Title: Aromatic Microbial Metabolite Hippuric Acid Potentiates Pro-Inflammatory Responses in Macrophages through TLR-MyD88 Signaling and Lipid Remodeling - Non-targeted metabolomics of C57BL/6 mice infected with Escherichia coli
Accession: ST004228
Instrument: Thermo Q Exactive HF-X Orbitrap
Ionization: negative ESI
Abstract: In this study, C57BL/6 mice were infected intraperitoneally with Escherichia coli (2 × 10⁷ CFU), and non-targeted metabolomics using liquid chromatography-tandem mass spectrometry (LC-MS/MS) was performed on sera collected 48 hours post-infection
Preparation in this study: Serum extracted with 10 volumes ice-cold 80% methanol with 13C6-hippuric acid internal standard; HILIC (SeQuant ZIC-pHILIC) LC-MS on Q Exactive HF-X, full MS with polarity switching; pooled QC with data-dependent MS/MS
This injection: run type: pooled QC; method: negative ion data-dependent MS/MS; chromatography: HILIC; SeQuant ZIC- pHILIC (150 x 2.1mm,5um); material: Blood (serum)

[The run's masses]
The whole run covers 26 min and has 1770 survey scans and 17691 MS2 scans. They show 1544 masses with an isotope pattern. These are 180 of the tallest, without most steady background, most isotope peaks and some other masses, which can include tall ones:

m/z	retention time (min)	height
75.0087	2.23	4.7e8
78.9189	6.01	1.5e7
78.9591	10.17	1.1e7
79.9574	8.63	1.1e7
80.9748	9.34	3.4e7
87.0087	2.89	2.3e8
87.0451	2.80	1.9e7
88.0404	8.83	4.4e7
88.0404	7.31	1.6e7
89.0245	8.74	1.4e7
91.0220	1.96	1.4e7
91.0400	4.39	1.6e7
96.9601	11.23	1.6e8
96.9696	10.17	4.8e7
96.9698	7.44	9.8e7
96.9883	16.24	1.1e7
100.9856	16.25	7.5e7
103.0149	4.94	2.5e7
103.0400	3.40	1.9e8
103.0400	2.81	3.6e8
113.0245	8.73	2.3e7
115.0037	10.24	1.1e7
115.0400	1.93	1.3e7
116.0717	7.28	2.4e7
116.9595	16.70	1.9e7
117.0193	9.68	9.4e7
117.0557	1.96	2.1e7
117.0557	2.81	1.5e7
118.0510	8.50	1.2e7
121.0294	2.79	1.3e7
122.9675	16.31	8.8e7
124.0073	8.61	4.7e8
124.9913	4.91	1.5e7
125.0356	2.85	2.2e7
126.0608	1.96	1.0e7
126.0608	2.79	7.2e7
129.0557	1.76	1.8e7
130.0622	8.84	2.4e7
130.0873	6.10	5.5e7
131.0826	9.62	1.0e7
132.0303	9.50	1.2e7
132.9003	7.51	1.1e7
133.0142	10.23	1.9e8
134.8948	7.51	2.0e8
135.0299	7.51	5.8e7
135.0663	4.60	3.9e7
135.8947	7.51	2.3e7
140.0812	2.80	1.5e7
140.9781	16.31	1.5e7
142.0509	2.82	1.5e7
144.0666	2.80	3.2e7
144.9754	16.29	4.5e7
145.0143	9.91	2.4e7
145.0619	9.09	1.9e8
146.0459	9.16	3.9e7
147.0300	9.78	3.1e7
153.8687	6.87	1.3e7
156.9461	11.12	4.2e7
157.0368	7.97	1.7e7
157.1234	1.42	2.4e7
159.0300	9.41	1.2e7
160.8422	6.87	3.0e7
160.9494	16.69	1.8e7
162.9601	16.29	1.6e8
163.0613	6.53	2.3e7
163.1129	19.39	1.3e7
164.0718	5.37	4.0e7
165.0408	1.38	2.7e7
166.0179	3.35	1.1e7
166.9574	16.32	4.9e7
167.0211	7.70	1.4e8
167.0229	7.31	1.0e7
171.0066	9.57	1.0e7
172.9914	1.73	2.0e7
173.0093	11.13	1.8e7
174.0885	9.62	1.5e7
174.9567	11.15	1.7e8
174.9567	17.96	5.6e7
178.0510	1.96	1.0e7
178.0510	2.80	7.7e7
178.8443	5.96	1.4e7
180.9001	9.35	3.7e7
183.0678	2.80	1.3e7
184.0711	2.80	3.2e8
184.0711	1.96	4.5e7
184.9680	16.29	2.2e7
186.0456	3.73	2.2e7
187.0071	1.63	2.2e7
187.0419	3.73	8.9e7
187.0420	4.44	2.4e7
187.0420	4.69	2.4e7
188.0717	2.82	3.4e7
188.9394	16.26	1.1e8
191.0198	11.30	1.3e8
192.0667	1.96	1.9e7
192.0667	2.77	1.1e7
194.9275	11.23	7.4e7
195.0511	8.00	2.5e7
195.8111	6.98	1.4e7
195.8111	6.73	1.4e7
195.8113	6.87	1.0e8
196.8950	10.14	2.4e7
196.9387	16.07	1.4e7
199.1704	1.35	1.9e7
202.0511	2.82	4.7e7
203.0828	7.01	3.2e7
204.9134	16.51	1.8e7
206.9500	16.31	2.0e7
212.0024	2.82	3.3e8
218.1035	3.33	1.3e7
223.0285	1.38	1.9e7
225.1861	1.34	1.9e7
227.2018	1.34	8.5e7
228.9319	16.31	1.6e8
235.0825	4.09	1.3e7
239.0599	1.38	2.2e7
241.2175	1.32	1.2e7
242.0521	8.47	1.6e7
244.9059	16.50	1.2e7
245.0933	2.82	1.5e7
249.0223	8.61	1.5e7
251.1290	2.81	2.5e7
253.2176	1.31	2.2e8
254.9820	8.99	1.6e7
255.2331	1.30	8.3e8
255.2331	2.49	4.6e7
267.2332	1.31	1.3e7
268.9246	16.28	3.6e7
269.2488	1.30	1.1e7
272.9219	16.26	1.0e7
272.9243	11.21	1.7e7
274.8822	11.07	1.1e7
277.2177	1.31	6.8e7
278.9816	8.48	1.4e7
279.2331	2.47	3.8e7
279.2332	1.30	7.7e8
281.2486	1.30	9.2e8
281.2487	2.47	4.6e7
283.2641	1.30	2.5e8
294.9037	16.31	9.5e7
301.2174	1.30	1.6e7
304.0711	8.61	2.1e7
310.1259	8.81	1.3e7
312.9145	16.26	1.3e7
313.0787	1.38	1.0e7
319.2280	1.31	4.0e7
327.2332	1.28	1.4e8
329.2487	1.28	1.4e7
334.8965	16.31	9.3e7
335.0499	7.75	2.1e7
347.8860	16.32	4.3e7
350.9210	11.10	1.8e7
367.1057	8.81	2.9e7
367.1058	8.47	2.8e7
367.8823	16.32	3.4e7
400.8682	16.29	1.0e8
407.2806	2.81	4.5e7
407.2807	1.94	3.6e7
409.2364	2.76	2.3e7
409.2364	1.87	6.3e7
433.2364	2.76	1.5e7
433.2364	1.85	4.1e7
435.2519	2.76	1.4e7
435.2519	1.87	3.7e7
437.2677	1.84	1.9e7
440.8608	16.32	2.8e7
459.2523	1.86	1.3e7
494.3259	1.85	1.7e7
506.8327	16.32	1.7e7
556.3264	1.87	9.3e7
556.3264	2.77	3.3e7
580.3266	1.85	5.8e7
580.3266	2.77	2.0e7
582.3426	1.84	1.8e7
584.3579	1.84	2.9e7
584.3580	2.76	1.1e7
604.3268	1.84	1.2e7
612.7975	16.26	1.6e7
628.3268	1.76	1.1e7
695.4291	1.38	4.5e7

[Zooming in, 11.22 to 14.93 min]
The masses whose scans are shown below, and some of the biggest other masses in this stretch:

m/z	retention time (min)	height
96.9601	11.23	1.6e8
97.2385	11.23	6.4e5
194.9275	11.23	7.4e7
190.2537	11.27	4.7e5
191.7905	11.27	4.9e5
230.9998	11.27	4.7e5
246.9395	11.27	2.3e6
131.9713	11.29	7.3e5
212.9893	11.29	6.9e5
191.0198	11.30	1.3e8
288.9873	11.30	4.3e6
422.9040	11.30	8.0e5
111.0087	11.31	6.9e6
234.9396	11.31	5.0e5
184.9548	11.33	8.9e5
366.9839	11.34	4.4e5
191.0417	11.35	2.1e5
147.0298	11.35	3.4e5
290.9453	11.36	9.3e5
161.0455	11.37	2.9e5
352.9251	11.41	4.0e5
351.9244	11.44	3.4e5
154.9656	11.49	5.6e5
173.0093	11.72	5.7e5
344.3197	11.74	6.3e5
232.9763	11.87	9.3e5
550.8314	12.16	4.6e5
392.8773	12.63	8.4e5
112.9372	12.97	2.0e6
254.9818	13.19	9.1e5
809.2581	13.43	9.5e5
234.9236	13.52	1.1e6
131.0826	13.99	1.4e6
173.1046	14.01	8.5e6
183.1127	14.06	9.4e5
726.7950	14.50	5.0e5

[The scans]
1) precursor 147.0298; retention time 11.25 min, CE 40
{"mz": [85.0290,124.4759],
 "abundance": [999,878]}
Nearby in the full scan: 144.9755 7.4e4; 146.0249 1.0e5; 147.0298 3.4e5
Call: Composition C5H7O5-; not identified further. Another ion of the same compound would help confirm this. Estimated probability 0.96.
Peaks:
  85.0290 = C4H5O2- loss of CH2O3

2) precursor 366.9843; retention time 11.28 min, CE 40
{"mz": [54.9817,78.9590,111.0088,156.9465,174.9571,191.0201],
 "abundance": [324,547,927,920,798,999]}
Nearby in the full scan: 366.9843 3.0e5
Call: Ion formula probably C7H13O13P2-. Estimated probability 0.89.
Peaks:
  78.9590 = O3P-
  111.0088 = C5H3O3-
  156.9465 = CH3O5P2-
  174.9571 = CH5O6P2-
  191.0201 = C6H7O7-

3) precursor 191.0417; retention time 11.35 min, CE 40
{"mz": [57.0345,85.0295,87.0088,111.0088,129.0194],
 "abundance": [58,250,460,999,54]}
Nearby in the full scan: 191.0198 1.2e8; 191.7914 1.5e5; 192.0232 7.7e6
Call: Not annotated. The spectrum may be mixed.

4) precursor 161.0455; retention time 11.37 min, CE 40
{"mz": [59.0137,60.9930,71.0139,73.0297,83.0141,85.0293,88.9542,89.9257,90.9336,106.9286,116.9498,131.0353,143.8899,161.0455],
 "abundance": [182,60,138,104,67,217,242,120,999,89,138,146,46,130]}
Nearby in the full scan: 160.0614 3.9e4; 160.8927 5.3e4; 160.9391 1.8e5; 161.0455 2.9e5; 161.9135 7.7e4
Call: Ion formula probably C6H9O5-.

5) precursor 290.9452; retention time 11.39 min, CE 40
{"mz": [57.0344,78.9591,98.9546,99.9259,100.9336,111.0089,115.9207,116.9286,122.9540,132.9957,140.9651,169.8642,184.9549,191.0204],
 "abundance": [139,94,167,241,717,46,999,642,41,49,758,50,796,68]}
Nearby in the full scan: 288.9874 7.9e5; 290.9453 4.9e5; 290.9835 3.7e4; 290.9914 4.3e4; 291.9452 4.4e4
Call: Reads as inorganic or metal-containing ion. Estimated probability 0.80.

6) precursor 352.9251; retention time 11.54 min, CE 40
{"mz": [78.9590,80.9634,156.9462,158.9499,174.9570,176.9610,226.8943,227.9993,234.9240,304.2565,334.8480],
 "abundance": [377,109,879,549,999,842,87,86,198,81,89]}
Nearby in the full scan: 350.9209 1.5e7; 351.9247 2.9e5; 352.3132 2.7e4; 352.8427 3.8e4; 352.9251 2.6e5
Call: Reads as inorganic or metal-containing ion. Estimated probability 0.80.

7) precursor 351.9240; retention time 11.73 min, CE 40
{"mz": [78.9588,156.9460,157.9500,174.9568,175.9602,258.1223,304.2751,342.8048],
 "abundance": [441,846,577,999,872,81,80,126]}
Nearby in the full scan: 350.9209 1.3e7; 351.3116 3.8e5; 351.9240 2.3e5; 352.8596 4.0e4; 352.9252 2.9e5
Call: Reads as inorganic or metal-containing ion. Estimated probability 0.80.

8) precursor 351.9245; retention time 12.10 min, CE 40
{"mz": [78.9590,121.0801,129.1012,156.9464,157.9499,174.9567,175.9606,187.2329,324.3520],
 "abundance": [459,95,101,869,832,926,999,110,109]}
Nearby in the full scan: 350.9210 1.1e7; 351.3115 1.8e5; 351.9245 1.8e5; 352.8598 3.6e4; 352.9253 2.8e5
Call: Reads as inorganic or metal-containing ion. Estimated probability 0.80.

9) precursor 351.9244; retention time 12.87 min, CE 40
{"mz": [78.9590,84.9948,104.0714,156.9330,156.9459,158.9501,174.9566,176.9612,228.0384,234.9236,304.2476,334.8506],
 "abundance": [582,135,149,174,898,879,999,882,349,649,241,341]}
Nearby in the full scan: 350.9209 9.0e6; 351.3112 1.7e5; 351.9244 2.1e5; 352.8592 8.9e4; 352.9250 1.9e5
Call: Reads as inorganic or metal-containing ion. Estimated probability 0.80.

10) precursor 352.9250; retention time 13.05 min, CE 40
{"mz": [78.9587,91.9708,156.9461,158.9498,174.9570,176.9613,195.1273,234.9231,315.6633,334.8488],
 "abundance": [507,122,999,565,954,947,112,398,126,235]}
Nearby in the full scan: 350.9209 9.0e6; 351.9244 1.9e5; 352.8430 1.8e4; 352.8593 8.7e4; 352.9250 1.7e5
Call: Reads as inorganic or metal-containing ion. Estimated probability 0.80.

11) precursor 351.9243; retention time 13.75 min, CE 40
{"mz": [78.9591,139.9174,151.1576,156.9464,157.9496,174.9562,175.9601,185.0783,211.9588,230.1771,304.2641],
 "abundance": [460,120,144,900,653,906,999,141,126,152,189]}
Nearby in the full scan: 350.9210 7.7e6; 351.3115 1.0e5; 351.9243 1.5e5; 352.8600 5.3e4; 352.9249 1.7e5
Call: Reads as inorganic or metal-containing ion. Estimated probability 0.80.

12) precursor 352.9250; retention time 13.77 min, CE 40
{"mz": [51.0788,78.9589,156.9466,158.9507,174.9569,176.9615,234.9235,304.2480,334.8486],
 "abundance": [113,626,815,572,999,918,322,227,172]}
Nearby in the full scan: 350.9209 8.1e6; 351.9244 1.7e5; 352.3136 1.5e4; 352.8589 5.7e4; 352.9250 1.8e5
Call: Reads as inorganic or metal-containing ion. Estimated probability 0.80.

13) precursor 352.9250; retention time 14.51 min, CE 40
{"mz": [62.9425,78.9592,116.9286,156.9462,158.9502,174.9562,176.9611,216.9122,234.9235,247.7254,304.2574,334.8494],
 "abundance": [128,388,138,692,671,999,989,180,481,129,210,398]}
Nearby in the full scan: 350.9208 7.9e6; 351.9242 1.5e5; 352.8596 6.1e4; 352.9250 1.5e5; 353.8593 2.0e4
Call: Reads as inorganic or metal-containing ion. Estimated probability 0.80.

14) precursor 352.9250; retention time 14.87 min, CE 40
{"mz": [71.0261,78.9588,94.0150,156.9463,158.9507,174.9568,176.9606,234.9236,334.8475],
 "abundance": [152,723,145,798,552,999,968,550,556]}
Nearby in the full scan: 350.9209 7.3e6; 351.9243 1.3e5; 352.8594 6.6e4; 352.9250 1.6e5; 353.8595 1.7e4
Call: Reads as inorganic or metal-containing ion. Estimated probability 0.80.

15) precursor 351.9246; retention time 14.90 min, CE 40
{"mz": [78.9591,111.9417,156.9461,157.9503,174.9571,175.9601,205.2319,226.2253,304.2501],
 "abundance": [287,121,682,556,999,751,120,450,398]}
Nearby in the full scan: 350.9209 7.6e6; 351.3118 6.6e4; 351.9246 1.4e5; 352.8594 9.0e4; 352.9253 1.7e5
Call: Reads as inorganic or metal-containing ion. Estimated probability 0.80.

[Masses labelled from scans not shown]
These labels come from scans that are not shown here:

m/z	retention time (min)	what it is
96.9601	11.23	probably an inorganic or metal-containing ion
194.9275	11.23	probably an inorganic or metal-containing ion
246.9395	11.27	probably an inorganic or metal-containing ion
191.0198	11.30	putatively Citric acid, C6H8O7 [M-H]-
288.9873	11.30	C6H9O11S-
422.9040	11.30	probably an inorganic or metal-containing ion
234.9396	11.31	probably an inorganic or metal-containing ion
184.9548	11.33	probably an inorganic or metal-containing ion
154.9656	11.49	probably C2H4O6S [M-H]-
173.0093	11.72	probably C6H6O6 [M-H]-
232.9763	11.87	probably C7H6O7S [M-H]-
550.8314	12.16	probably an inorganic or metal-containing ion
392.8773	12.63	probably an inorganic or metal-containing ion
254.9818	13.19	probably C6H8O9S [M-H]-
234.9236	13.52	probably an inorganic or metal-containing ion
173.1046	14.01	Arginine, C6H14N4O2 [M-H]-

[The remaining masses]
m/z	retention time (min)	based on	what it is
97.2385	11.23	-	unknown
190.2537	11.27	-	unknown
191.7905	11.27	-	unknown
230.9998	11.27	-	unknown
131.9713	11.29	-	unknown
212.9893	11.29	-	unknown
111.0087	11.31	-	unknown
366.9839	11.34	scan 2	tentatively C7H13O13P2-
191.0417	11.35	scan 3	unknown
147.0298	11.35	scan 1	probably C5H7O5-
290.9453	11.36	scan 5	probably an inorganic or metal-containing ion
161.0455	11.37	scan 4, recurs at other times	tentatively C6H9O5- (perhaps background, or a peak's tail)
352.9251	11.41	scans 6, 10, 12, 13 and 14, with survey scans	probably an isotope peak of 350.9209
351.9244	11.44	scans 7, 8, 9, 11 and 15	probably an inorganic or metal-containing ion
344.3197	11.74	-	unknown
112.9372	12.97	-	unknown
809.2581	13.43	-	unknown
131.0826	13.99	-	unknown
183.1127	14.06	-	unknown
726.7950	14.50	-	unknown